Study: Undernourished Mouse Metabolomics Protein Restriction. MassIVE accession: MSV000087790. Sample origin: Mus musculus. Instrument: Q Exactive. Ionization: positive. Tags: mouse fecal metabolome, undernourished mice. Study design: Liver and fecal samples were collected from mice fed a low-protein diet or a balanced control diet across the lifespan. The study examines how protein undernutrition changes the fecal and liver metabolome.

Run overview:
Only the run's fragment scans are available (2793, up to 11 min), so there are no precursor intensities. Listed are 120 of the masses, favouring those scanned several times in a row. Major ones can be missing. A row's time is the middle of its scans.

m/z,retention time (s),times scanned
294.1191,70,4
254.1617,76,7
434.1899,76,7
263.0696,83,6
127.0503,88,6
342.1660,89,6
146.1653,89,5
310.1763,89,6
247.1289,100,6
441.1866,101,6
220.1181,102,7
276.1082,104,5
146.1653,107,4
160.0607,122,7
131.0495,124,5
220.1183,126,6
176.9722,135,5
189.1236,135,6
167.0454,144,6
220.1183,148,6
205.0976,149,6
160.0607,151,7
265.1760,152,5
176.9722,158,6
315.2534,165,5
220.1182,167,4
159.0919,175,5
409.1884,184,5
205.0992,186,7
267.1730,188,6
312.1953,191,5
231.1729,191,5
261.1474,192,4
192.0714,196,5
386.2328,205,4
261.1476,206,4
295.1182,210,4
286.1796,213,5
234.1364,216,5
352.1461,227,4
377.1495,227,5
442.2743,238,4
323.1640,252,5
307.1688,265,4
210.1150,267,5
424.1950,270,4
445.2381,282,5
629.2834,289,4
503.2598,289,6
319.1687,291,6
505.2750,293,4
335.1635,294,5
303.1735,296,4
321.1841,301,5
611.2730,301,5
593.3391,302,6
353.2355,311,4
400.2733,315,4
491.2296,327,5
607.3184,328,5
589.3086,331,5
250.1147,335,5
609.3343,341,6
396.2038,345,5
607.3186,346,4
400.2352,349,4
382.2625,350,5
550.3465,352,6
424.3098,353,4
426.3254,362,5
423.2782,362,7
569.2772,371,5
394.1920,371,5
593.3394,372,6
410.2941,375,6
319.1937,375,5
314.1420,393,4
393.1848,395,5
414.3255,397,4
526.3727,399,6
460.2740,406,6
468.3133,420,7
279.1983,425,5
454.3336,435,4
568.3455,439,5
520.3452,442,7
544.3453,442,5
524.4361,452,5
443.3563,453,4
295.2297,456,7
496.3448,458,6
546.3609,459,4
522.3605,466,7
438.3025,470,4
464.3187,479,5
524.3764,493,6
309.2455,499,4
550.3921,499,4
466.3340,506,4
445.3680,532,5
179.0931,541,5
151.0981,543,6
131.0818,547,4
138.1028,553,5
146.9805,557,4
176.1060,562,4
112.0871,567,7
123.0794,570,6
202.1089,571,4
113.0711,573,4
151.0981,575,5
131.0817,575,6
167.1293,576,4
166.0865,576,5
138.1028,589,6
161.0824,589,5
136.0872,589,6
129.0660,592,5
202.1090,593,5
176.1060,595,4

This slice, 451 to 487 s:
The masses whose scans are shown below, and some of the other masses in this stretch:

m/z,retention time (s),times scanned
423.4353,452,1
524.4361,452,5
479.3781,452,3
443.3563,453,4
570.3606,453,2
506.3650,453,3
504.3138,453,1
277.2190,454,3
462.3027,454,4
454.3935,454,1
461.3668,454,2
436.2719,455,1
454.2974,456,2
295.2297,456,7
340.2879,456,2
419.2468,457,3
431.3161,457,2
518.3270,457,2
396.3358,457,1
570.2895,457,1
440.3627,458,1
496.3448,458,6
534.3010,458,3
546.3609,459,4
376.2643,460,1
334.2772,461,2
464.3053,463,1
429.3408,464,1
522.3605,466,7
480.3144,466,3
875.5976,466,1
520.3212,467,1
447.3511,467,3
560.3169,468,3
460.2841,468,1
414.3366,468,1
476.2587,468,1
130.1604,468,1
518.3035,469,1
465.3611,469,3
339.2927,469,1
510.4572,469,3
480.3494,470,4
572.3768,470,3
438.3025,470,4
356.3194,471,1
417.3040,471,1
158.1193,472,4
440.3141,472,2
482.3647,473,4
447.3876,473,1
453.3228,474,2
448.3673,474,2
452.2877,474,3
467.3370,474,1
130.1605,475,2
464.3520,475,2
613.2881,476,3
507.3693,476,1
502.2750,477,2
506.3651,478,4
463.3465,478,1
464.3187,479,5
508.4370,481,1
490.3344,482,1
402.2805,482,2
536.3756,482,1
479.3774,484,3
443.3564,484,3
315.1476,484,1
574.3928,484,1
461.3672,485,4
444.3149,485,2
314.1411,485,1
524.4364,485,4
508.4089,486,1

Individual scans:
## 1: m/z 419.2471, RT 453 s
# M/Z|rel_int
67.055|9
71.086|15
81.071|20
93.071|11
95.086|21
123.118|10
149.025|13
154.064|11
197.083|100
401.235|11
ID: Ion C24H35O6+, likely [M+H]+ of C24H34O6; structure open. Likely class: Prenol lipids.
Candidates for C24H34O6 [M+H]+, with the chance of each: 11% COC1=C(OC)C(=O)C(CC=C(C)CCC=C(C)CCCC(C)C(=O)O)=C(C)C1=O (in silico); 89% none of these
Assigned peaks: 67.055: C5H7+; 71.086: C5H11+; 81.071: C6H9+; 93.071: C7H9+; 95.086: C7H11+; 123.118: C9H15+; 149.025: C8H5O3+; 197.083: C10H13O4+; 401.235: C24H33O5+ (H2O lost)

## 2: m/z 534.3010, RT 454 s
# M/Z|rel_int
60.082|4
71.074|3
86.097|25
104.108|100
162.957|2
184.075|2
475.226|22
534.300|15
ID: Likely the lipid LPC 16:0 (C24H50NO7P, [M+K]+).
Assigned peaks: 86.097: C5H12N+; 104.108: C5H14NO+; 475.226: C21H41KO7P+ (C3H9N lost); 534.300: C24H50KNO7P+ (precursor)

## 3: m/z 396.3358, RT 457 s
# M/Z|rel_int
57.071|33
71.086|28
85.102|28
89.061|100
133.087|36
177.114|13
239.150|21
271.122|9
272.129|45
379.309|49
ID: Ion C20H46NO6+, likely [M+NH4]+ of C20H42O6; structure open.
Candidates for C20H42O6 [M+NH4]+, with the chance of each: 52% 2-[2-[2-[2-(2-decoxyethoxy)ethoxy]ethoxy]ethoxy]ethanol, CCCCCCCCCCOCCOCCOCCOCCOCCO; 6% CCCCC(C)CCCCOCCOCCOCCOCCOCCO; 5% CCCCCCC(C)CCOCCOCCOCCOCCOCCO; 4% CC(C)CCCCCCCOCCOCCOCCOCCOCCO; 4% CCCCCC(C)CCCOCCOCCOCCOCCOCCO; 29% none of these
Assigned peaks: 57.071: C4H9+; 71.086: C5H11+; 85.102: C6H13+; 89.061: C4H9O2+; 133.087: C6H13O3+; 177.114: C8H17O4+; 239.150: C10H23O6+; 379.309: C20H43O6+ (NH3 lost)

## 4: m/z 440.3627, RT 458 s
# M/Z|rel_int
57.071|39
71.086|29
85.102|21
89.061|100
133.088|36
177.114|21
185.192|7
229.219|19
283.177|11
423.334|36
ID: Tentatively CCCCCCCCCCOCCOCCOCCOCCOCCOCCO or a related isomer (C22H46O7, [M+NH4]+).
Assigned peaks: 57.071: C4H9+; 71.086: C5H11+; 85.102: C6H13+; 89.061: C4H9O2+; 133.088: C6H13O3+; 177.114: C8H17O4+; 185.192: C12H25O+; 229.219: C14H29O2+; 283.177: C12H27O7+; 423.334: C22H47O7+ (NH3 lost)

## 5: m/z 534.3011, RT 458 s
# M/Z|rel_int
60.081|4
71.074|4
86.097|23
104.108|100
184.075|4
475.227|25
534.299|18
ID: Likely the lipid LPC 16:0 (C24H50NO7P, [M+K]+).
Assigned peaks: 60.081: C3H10N+; 86.097: C5H12N+; 104.108: C5H14NO+; 475.227: C21H41KO7P+ (C3H9N lost); 534.299: C24H50KNO7P+ (precursor)

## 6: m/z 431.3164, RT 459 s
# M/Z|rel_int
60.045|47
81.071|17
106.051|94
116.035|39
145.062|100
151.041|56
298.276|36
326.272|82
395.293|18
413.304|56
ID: Ion C22H43N2O6+, likely [M+H]+ of C22H42N2O6; structure open. A better scan would help confirm this.
Candidates for C22H42N2O6 [M+H]+, with the chance of each: 19% N-3-hydroxy-13-methyl-hexadecanoyl glycyl-serine, CC(C)CCCCCCCCCCCC(O)CC(=O)NCC(=O)NC(CO)C(=O)O; 4% CCCCCCCCCCCCCCC(O)CC(=O)NCC(=O)NC(CO)C(=O)O (in silico); 77% none of these
Assigned peaks: 60.045: C2H6NO+; 81.071: C6H9+; 106.051: C3H8NO3+; 116.035: C4H6NO3+; 145.062: C5H9N2O3+; 151.041: C8H7O3+; 298.276: C18H36NO2+; 326.272: C19H36NO3+; 395.293: C22H39N2O4+ (2 H2O lost); 413.304: C22H41N2O5+ (H2O lost)

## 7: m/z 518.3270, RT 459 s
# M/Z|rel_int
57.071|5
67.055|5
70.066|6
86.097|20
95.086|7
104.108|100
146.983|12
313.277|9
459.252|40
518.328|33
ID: Elutes with scan 2, and together they fit one molecule, C24H50NO7P, as [M+K]+ there and [M+Na]+ here. Likely the lipid LPC 16:0 (C24H50NO7P, [M+Na]+).
Assigned peaks: 57.071: C4H9+; 67.055: C5H7+; 70.066: C4H8N+; 86.097: C5H12N+; 95.086: C7H11+; 104.108: C5H14NO+; 146.983: C2H5NaO4P+; 313.277: C19H37O3+; 459.252: C21H41NaO7P+ (C3H9N lost); 518.328: C24H50NNaO7P+ (precursor)

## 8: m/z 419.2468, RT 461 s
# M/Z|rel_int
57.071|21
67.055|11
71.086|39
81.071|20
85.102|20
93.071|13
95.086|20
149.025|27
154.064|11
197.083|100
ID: Best ion formula, uncertain: C24H35O6+.
Assigned peaks: 57.071: C4H9+; 67.055: C5H7+; 71.086: C5H11+; 81.071: C6H9+; 85.102: C6H13+; 93.071: C7H9+; 95.086: C7H11+; 149.025: C8H5O3+; 197.083: C10H13O4+

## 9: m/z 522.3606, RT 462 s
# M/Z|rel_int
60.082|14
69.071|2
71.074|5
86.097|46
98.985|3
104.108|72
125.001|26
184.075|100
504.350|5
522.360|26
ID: Level 3: LPC 18:1 | C26H52NO7P | [M+H]+. The chain is known only by its carbons and double bonds.
Assigned peaks: 60.082: C3H10N+; 86.097: C5H12N+; 104.108: C5H14NO+; 125.001: C2H6O4P+; 184.075: C5H15NO4P+; 504.350: C26H51NO6P+ (H2O lost); 522.360: C26H53NO7P+ (precursor)

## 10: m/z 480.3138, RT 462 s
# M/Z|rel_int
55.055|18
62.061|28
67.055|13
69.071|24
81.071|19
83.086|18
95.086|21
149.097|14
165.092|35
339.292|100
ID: LPE 18:1, C23H46NO7P, [M+H]+; lysophosphatidylethanolamine by its class-specific fragments.
Assigned peaks: 55.055: C4H7+; 62.061: C2H8NO+; 67.055: C5H7+; 69.071: C5H9+; 81.071: C6H9+; 83.086: C6H11+; 95.086: C7H11+; 149.097: C10H13O+; 165.092: C10H13O2+; 339.292: C21H39O3+

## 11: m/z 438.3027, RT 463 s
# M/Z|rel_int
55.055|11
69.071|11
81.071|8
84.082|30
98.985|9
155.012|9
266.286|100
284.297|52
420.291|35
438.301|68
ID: Ion formula C21H45NO6P+; adduct and structure open.
Assigned peaks: 55.055: C4H7+; 69.071: C5H9+; 81.071: C6H9+; 84.082: C5H10N+; 98.985: H4O4P+; 155.012: C3H8O5P+; 266.286: C18H36N+; 284.297: C18H38NO+; 420.291: C21H43NO5P+ (H2O lost); 438.301: C21H45NO6P+ (precursor)

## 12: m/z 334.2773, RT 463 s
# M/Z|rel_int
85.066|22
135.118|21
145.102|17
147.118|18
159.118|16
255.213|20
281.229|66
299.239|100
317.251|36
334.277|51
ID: Ion formula C21H36NO2+; adduct and structure open. A better scan would help confirm this.
Assigned peaks: 85.066: C5H9O+; 135.118: C10H15+; 145.102: C11H13+; 147.118: C11H15+; 159.118: C12H15+; 255.213: C19H27+; 281.229: C21H29+ (2 H2O + NH3 lost); 299.239: C21H31O+ (H2O + NH3 lost); 317.251: C21H33O2+ (NH3 lost); 334.277: C21H36NO2+ (precursor)

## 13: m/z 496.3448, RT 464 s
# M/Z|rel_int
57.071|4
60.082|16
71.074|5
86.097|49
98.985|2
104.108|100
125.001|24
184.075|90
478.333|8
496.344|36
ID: Appears at about the same time as scan 2, and the two masses fit one molecule, C24H50NO7P, as [M+K]+ there and [M+H]+ here. Level 3: LPC 16:0 | C24H50NO7P | [M+H]+.
Assigned peaks: 60.082: C3H10N+; 86.097: C5H12N+; 104.108: C5H14NO+; 125.001: C2H6O4P+; 184.075: C5H15NO4P+; 478.333: C24H49NO6P+ (H2O lost); 496.344: C24H51NO7P+ (precursor)

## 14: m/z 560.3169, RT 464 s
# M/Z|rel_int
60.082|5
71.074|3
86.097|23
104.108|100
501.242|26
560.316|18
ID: Appears at about the same time as scan 9, and the two masses fit one molecule, C26H52NO7P, as [M+H]+ there and [M+K]+ here. Likely the lipid LPC 18:1 (C26H52NO7P, [M+K]+).
Assigned peaks: 60.082: C3H10N+; 86.097: C5H12N+; 104.108: C5H14NO+; 501.242: C23H43KO7P+ (C3H9N lost); 560.316: C26H52KNO7P+ (precursor)

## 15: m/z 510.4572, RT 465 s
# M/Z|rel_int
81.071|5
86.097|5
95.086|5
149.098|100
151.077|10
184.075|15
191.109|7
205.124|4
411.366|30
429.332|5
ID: Low-mass fragments fit 95.086 C7H11+, 86.097 C5H12N+. Tentative formulas, best first: C31H60NO4+ 0.41. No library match.

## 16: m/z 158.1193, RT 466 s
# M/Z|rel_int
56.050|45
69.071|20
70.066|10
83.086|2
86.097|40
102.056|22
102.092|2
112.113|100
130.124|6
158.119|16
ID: Ion C8H16NO2+, likely [M+H]+ of C8H15NO2; structure open.
Candidates for C8H15NO2 [M+H]+, with the chance of each: 13% 2-(ethenylamino)-4-methylpentanoic acid, C=CNC(CC(C)C)C(=O)O; 4% 2-methyl-4-(2-methylpropyl)-1,3-oxazolidin-5-one, CC(C)CC1NC(C)OC1=O; 83% none of these
Assigned peaks: 56.050: C3H6N+; 69.071: C5H9+ (C3H7NO2 lost); 70.066: C4H8N+ (C4H8O2 lost); 86.097: C5H12N+ (C3H4O2 lost); 102.056: C4H8NO2+ (C4H8 lost); 112.113: C7H14N+ (CH2O2 lost); 130.124: C7H16NO+ (CO lost); 158.119: C8H16NO2+ (precursor)

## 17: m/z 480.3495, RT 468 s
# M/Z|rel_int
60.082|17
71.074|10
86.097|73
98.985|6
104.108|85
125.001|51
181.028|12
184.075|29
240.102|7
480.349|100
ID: Ion C24H51NO6P+, likely [M+H]+ of C24H50NO6P; structure open. A better scan would help confirm this.
Assigned peaks: 60.082: C3H10N+; 86.097: C5H12N+; 98.985: H4O4P+; 104.108: C5H14NO+; 125.001: C2H6O4P+; 181.028: C5H10O5P+; 184.075: C5H15NO4P+; 240.102: C8H19NO5P+; 480.349: C24H51NO6P+ (precursor)

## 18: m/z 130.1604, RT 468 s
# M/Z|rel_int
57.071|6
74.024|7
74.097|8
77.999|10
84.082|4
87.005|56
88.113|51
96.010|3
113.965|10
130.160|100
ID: Ion formula C8H20N+; adduct and structure open.

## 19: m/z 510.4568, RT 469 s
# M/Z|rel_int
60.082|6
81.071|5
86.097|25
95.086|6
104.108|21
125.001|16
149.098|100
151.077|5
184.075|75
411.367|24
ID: Low-mass fragments fit 104.108 C5H14NO+, 95.086 C7H11+, 86.097 C5H12N+, 81.071 C6H9+, 60.082 C3H10N+. No formula scored well. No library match.

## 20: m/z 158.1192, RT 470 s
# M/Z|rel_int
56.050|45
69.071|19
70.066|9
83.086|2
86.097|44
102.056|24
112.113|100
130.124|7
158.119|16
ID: Ion C8H16NO2+, likely [M+H]+ of C8H15NO2; structure open.
Candidates for C8H15NO2 [M+H]+, with the chance of each: 13% 2-(ethenylamino)-4-methylpentanoic acid, C=CNC(CC(C)C)C(=O)O; 4% 2-methyl-4-(2-methylpropyl)-1,3-oxazolidin-5-one, CC(C)CC1NC(C)OC1=O; 83% none of these
Assigned peaks: 56.050: C3H6N+; 69.071: C5H9+ (C3H7NO2 lost); 70.066: C4H8N+ (C4H8O2 lost); 86.097: C5H12N+ (C3H4O2 lost); 102.056: C4H8NO2+ (C4H8 lost); 112.113: C7H14N+ (CH2O2 lost); 130.124: C7H16NO+ (CO lost); 158.119: C8H16NO2+ (precursor)

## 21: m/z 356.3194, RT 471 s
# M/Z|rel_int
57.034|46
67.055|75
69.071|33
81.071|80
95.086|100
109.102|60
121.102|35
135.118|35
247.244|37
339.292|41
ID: Ion C21H42NO3+, likely [M+NH4]+ of C21H38O3; structure open.
Assigned peaks: 57.034: C3H5O+; 67.055: C5H7+; 69.071: C5H9+; 81.071: C6H9+; 95.086: C7H11+; 109.102: C8H13+; 121.102: C9H13+; 135.118: C10H15+; 247.244: C18H31+; 339.292: C21H39O3+ (NH3 lost)

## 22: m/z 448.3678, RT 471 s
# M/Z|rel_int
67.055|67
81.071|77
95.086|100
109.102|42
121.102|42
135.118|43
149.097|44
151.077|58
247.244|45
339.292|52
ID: Tentatively Diglyceryl monooleate, CCCCCCCCC=CCCCCCCCC(=O)OCC(O)COCC(O)CO or a related isomer (C24H46O6, [M+NH4]+). Likely class: Glycerolipids.
Candidates for C24H46O6 [M+NH4]+, with the chance of each: 28% Diglyceryl monooleate, CCCCCCCCC=CCCCCCCCC(=O)OCC(O)COCC(O)CO; 9% [2-(2,3-dihydroxypropoxy)-3-hydroxypropyl] octadec-9-enoate, CCCCCCCCC=CCCCCCCCC(=O)OCC(CO)OCC(O)CO; 6% CCCCCCCCC=CCCCCCCCC(=O)OC(CO)COCC(O)CO; 57% none of these
Assigned peaks: 67.055: C5H7+; 81.071: C6H9+; 95.086: C7H11+; 109.102: C8H13+; 121.102: C9H13+; 135.118: C10H15+; 149.097: C10H13O+; 151.077: C9H11O2+; 339.292: C21H39O3+

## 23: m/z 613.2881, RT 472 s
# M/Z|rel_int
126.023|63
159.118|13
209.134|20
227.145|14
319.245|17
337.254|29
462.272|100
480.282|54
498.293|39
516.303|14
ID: Tentatively 3-Sulfocholyltaurine, CC(CCC(=O)NCCS(=O)(=O)O)C1CCC2C3C(O)CC4CC(OS(=O)(=O)O)CCC4(C)C3CC(O)C12C or a related isomer (C26H45NO10S2, [M+NH4]+). Likely class: Steroids and steroid derivatives.
Candidates for C26H45NO10S2 [M+NH4]+, with the chance of each: 26% 3-Sulfocholyltaurine, CC(CCC(=O)NCCS(=O)(=O)O)C1CCC2C3C(O)CC4CC(OS(=O)(=O)O)CCC4(C)C3CC(O)C12C; 16% CC(CCC(=O)NCCS(=O)(=O)O)C1CCC2C3C(OS(=O)(=O)O)CC4CC(O)CCC4(C)C3CC(O)C12C; 58% none of these
Assigned peaks: 126.023: C2H8NO3S+; 159.118: C12H15+; 227.145: C16H19O+; 498.293: C23H48NO6S2+; 516.303: C26H46NO7S+ (H3NO3S lost)

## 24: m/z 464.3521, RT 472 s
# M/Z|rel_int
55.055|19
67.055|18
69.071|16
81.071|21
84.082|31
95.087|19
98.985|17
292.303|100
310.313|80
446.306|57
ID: Best ion formula, uncertain: C24H51NO5P+. Another ion of the same compound would help confirm this.
Assigned peaks: 55.055: C4H7+; 67.055: C5H7+; 69.071: C5H9+; 81.071: C6H9+; 84.082: C5H10N+; 95.087: C7H11+; 98.985: H4O4P+; 292.303: C20H38N+; 310.313: C20H40NO+

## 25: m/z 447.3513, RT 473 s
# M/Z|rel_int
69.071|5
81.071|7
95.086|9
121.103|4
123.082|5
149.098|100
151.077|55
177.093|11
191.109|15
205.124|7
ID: Tentatively 13'-Carboxy-gamma-tocopherol, Cc1c(O)cc2c(c1C)OC(C)(CCCC(C)CCCC(C)CCCC(C)C(=O)O)CC2 or a related isomer (C28H46O4, [M+H]+).
Assigned peaks: 69.071: C5H9+; 81.071: C6H9+; 95.086: C7H11+; 121.103: C9H13+; 123.082: C8H11O+; 149.098: C10H13O+; 151.077: C9H11O2+; 177.093: C11H13O2+; 191.109: C12H15O2+; 205.124: C13H17O2+

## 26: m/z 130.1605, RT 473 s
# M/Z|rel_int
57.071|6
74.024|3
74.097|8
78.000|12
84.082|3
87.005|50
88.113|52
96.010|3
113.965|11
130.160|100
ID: Ion formula C8H20N+; adduct and structure open.

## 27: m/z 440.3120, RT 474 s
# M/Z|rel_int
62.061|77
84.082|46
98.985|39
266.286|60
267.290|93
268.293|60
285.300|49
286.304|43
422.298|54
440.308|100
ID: Low-mass fragments fit 84.082 C5H10N+, 62.061 C2H8NO+. No formula scored well. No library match.

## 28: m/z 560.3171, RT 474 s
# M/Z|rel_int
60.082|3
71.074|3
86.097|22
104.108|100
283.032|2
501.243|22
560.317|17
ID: This mass peaks at the same time as that of scan 9, and together they fit one molecule, C26H52NO7P, as [M+H]+ there and [M+K]+ here. Likely the lipid LPC 18:1 (C26H52NO7P, [M+K]+).
Assigned peaks: 86.097: C5H12N+; 104.108: C5H14NO+; 501.243: C23H43KO7P+ (C3H9N lost); 560.317: C26H52KNO7P+ (precursor)

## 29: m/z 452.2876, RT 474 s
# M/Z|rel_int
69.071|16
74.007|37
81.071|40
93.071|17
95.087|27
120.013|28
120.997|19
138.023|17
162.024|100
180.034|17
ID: [M+H]+ of C25H41NO4S; best candidate, uncertain: CC(=O)NC(CS(=O)CC=C(C)CCC=C(C)CCC=C(C)CCC=C(C)C)C(=O)O.
Candidates for C25H41NO4S [M+H]+, with the chance of each: 53% CC(=O)NC(CS(=O)CC=C(C)CCC=C(C)CCC=C(C)CCC=C(C)C)C(=O)O; 47% none of these
Assigned peaks: 69.071: C5H9+; 74.007: C2H4NS+; 81.071: C6H9+; 93.071: C7H9+; 95.087: C7H11+; 120.013: C3H6NO2S+; 120.997: C3H5O3S+; 138.023: C3H8NO3S+; 162.024: C5H8NO3S+; 180.034: C5H10NO4S+

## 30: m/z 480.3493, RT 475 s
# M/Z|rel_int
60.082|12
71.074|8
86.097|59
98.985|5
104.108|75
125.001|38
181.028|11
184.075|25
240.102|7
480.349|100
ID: Ion formula C24H51NO6P+; adduct and structure open. A better scan would help confirm this.
Assigned peaks: 60.082: C3H10N+; 86.097: C5H12N+; 98.985: H4O4P+; 104.108: C5H14NO+; 125.001: C2H6O4P+; 181.028: C5H10O5P+; 184.075: C5H15NO4P+; 240.102: C8H19NO5P+; 480.349: C24H51NO6P+ (precursor)

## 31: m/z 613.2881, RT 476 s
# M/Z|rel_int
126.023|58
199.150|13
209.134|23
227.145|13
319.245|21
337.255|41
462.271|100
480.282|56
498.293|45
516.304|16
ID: Tentatively 3-Sulfocholyltaurine, CC(CCC(=O)NCCS(=O)(=O)O)C1CCC2C3C(O)CC4CC(OS(=O)(=O)O)CCC4(C)C3CC(O)C12C or a related isomer (C26H45NO10S2, [M+NH4]+). Likely class: Steroids and steroid derivatives.
Candidates for C26H45NO10S2 [M+NH4]+, with the chance of each: 26% 3-Sulfocholyltaurine, CC(CCC(=O)NCCS(=O)(=O)O)C1CCC2C3C(O)CC4CC(OS(=O)(=O)O)CCC4(C)C3CC(O)C12C; 16% CC(CCC(=O)NCCS(=O)(=O)O)C1CCC2C3C(OS(=O)(=O)O)CC4CC(O)CCC4(C)C3CC(O)C12C; 58% none of these
Assigned peaks: 126.023: C2H8NO3S+; 199.150: C15H19+; 227.145: C16H19O+; 498.293: C23H48NO6S2+; 516.304: C26H46NO7S+ (H3NO3S lost)

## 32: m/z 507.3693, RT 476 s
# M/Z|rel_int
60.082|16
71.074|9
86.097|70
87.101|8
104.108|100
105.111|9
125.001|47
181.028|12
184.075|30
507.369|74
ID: Likely the lipid LPC O-18:2 (C26H52NO6P, [M+H]+). The selected precursor is its M+1 isotope peak.

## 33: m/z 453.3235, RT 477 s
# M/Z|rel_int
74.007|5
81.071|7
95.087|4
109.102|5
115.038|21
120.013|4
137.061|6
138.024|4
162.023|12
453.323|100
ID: Comes out with scan 22, and the two masses fit one molecule, C24H46O6, as [M+NH4]+ there and [M+Na]+ here. Going by this scan only: Low-mass fragments fit 109.102 C8H13+, 95.087 C7H11+, 81.071 C6H9+. No formula scored well. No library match.

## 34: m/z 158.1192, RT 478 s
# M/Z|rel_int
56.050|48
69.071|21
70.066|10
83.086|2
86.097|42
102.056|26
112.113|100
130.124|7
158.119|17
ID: Ion C8H16NO2+, likely [M+H]+ of C8H15NO2; structure open.
Candidates for C8H15NO2 [M+H]+, with the chance of each: 13% 2-(ethenylamino)-4-methylpentanoic acid, C=CNC(CC(C)C)C(=O)O; 4% 2-methyl-4-(2-methylpropyl)-1,3-oxazolidin-5-one, CC(C)CC1NC(C)OC1=O; 83% none of these
Assigned peaks: 56.050: C3H6N+; 69.071: C5H9+ (C3H7NO2 lost); 70.066: C4H8N+ (C4H8O2 lost); 86.097: C5H12N+ (C3H4O2 lost); 102.056: C4H8NO2+ (C4H8 lost); 112.113: C7H14N+ (CH2O2 lost); 130.124: C7H16NO+ (CO lost); 158.119: C8H16NO2+ (precursor)

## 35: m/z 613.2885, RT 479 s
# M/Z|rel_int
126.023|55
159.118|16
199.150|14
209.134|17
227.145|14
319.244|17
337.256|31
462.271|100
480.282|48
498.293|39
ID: Tentatively 3-Sulfocholyltaurine, CC(CCC(=O)NCCS(=O)(=O)O)C1CCC2C3C(O)CC4CC(OS(=O)(=O)O)CCC4(C)C3CC(O)C12C or a related isomer (C26H45NO10S2, [M+NH4]+).
Candidates for C26H45NO10S2 [M+NH4]+, with the chance of each: 26% 3-Sulfocholyltaurine, CC(CCC(=O)NCCS(=O)(=O)O)C1CCC2C3C(O)CC4CC(OS(=O)(=O)O)CCC4(C)C3CC(O)C12C; 16% CC(CCC(=O)NCCS(=O)(=O)O)C1CCC2C3C(OS(=O)(=O)O)CC4CC(O)CCC4(C)C3CC(O)C12C; 58% none of these
Assigned peaks: 126.023: C2H8NO3S+; 159.118: C12H15+; 199.150: C15H19+; 227.145: C16H19O+; 498.293: C23H48NO6S2+

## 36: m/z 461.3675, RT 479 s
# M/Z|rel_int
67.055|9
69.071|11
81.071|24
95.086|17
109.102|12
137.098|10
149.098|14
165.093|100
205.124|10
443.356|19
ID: Tentatively 13'-carboxy-alpha-tocopherol, Cc1c(C)c2c(c(C)c1O)CCC(C)(CCCC(C)CCCC(C)CCCC(C)C(=O)O)O2 or a related isomer (C29H48O4, [M+H]+). Likely class: Prenol lipids.
Candidates for C29H48O4 [M+H]+, with the chance of each: 33% 13'-carboxy-alpha-tocopherol, Cc1c(C)c2c(c(C)c1O)CCC(C)(CCCC(C)CCCC(C)CCCC(C)C(=O)O)O2; 67% none of these
Assigned peaks: 67.055: C5H7+; 69.071: C5H9+; 81.071: C6H9+; 95.086: C7H11+; 109.102: C8H13+; 137.098: C9H13O+; 149.098: C10H13O+; 165.093: C10H13O2+; 205.124: C13H17O2+; 443.356: C29H47O3+ (H2O lost)

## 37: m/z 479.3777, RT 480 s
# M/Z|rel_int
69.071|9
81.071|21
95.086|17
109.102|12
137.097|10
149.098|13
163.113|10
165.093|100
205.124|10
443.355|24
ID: Tentatively Cc1c(C)c2c(c(C)c1O)CCC(C)(CCCC(C)CCCC(C)(O)CCC(O)C(C)(C)O)O2 or a related isomer (C29H50O5, [M+H]+).
Candidates for C29H50O5 [M+H]+, with the chance of each: 12% Cc1c(C)c2c(c(C)c1O)CCC(C)(CCCC(C)CCCC(C)(O)CCC(O)C(C)(C)O)O2; 6% CCC(O)C(O)CCC(C)(O)CCCC(C)CCCC1(C)CCc2c(C)c(O)c(C)c(C)c2O1; 4% Cc1c(C)c2c(c(C)c1O)CCC(C)(CCCC(CO)CCCC(CO)CCCC(C)CO)O2; 78% none of these
Assigned peaks: 69.071: C5H9+; 81.071: C6H9+; 95.086: C7H11+; 109.102: C8H13+; 137.097: C9H13O+; 149.098: C10H13O+; 163.113: C11H15O+; 165.093: C10H13O2+; 205.124: C13H17O2+; 443.355: C29H47O3+ (2 H2O lost)

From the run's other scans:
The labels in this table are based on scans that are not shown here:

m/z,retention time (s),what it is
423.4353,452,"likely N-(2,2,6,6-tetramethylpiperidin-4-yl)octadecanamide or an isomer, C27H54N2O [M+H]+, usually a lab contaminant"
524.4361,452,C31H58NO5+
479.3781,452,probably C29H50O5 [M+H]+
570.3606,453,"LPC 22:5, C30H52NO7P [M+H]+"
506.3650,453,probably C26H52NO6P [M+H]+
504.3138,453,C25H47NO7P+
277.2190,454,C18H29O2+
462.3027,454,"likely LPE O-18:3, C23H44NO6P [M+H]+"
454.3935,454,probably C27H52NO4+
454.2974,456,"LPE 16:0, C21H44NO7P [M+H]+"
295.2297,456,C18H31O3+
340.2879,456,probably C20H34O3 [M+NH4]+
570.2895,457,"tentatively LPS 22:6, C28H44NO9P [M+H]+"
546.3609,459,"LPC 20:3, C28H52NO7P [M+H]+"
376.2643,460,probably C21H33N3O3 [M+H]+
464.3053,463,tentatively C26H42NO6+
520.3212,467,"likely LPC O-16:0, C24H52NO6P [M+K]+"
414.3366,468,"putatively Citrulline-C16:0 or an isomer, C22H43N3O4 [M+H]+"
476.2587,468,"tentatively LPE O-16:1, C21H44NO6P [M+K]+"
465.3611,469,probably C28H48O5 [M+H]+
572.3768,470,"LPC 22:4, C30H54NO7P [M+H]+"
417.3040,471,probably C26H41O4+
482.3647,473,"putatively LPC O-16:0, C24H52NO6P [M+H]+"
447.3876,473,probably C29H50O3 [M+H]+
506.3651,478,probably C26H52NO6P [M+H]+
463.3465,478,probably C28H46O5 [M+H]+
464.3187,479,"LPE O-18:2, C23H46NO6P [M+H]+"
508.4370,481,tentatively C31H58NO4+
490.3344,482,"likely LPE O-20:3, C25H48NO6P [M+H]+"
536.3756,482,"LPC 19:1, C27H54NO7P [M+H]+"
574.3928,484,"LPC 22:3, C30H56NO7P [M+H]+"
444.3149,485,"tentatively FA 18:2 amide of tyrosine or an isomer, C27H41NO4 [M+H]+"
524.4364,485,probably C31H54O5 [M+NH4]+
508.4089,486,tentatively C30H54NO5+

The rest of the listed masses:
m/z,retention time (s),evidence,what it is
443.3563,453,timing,probably [M+H-2H2O]+ of the molecule that gives 479.3781 (C29H50O5)
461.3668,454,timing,probably [M+H-H2O]+ of the molecule that gives 479.3781 (C29H50O5)
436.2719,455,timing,probably [M+NH4]+ of the molecule that gives 419.2468 (C24H34O6)
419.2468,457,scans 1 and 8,probably C24H34O6 [M+H]+
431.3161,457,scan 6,probably C22H42N2O6 [M+H]+
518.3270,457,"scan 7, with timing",probably [M+Na]+ of the molecule that gives 496.3448 (LPC 16:0)
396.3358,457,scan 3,probably C20H42O6 [M+NH4]+
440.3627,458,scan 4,"tentatively CCCCCCCCCCOCCOCCOCCOCCOCCOCCO or an isomer, C22H46O7 [M+NH4]+, usually a lab contaminant"
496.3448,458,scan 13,"LPC 16:0, C24H50NO7P [M+H]+"
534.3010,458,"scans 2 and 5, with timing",probably [M+K]+ of the molecule that gives 496.3448 (LPC 16:0)
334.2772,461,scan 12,probably C21H36NO2+
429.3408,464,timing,probably [M+H-H2O]+ of the molecule that gives 447.3511 (tentatively 13'-Carboxy-gamma-tocopherol or an isomer)
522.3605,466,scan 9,"LPC 18:1, C26H52NO7P [M+H]+"
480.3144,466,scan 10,"LPE 18:1, C23H46NO7P [M+H]+"
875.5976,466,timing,probably [2M+H]+ of the molecule that gives 476.2587 (tentatively LPE O-16:1)
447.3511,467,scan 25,"tentatively 13'-Carboxy-gamma-tocopherol or an isomer, C28H46O4 [M+H]+"
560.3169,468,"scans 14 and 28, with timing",probably [M+K]+ of the molecule that gives 522.3605 (LPC 18:1)
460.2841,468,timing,probably [M+Na]+ of the molecule that gives 476.2587 (tentatively LPE O-16:1)
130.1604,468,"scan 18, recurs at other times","probably C8H20N+ (perhaps background, or a peak's tail)"
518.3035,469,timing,probably [M+K]+ of the molecule that gives 480.3494 (C24H50NO6P)
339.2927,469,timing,probably [M+H]+ of the molecule that gives 356.3194 (C21H38O3)
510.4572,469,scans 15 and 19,unknown
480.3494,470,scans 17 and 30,probably C24H50NO6P [M+H]+
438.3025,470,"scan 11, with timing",probably [M+H]+ of the molecule that gives 476.2587 (tentatively LPE O-16:1)
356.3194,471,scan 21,probably C21H38O3 [M+NH4]+
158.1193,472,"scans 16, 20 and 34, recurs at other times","probably C8H15NO2 [M+H]+ (perhaps background, or a peak's tail)"
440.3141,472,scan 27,unknown
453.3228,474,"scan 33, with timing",probably [M+Na]+ of the molecule that gives 448.3673 (tentatively Diglyceryl monooleate or an isomer)
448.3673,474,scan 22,"tentatively Diglyceryl monooleate or an isomer, C24H46O6 [M+NH4]+"
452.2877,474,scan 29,"tentatively CC(=O)NC(CS(=O)CC=C(C)CCC=C(C)CCC=C(C)CCC=C(C)C)C(=O)O, C25H41NO4S [M+H]+"
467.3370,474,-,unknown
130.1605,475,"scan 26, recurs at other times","probably C8H20N+ (perhaps background, or a peak's tail)"
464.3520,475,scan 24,tentatively C24H51NO5P+
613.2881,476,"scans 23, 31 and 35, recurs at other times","tentatively 3-Sulfocholyltaurine or an isomer, C26H45NO10S2 [M+NH4]+ (perhaps background, or a peak's tail)"
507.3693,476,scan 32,perhaps an isotope peak of C26H53NO6P+
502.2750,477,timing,probably [M+K]+ of the molecule that gives 464.3187 (LPE O-18:2)
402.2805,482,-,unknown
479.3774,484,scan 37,"tentatively Cc1c(C)c2c(c(C)c1O)CCC(C)(CCCC(C)CCCC(C)(O)CCC(O)C(C)(C)O)O2 or an isomer, C29H50O5 [M+H]+"
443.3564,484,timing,probably [M+H-H2O]+ of the molecule that gives 461.3672 (tentatively 13'-carboxy-alpha-tocopherol or an isomer)
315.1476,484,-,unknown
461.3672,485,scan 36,"tentatively 13'-carboxy-alpha-tocopherol or an isomer, C29H48O4 [M+H]+"
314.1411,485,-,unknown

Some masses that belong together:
- At 452 s, 3 masses probably come from one molecule, C29H50O5: 479.3781 [M+H]+, 461.3668 [M+H-H2O]+ and 443.3563 [M+H-2H2O]+.
- At 457 s, 2 masses probably come from one molecule, C24H34O6: 419.2468 [M+H]+ and 436.2719 [M+NH4]+.
- At 458 s, 3 masses probably come from one molecule, LPC 16:0 (C24H50NO7P): 496.3448 [M+H]+, 518.3270 [M+Na]+ and 534.3010 [M+K]+.
- At 466 s, 2 masses probably come from one molecule, LPC 18:1 (C26H52NO7P): 522.3605 [M+H]+ and 560.3169 [M+K]+.
- At 467 s, 2 masses probably come from one molecule, tentatively 13'-Carboxy-gamma-tocopherol or an isomer (C28H46O4): 447.3511 [M+H]+ and 429.3408 [M+H-H2O]+.
- At 468 s, 4 masses probably come from one molecule, tentatively LPE O-16:1 (C21H44NO6P): 476.2587 [M+K]+, 438.3025 [M+H]+, 460.2841 [M+Na]+ and 875.5976 [2M+H]+.
- At 470 s, 2 masses probably come from one molecule, C24H50NO6P: 480.3494 [M+H]+ and 518.3035 [M+K]+.
- At 471 s, 2 masses probably come from one molecule, C21H38O3: 356.3194 [M+NH4]+ and 339.2927 [M+H]+.
- At 474 s, 2 masses probably come from one molecule, tentatively Diglyceryl monooleate or an isomer (C24H46O6): 448.3673 [M+NH4]+ and 453.3228 [M+Na]+.
- At 479 s, 2 masses probably come from one molecule, LPE O-18:2 (C23H46NO6P): 464.3187 [M+H]+ and 502.2750 [M+K]+.
- At 485 s, 2 masses probably come from one molecule, tentatively 13'-carboxy-alpha-tocopherol or an isomer (C29H48O4): 461.3672 [M+H]+ and 443.3564 [M+H-H2O]+.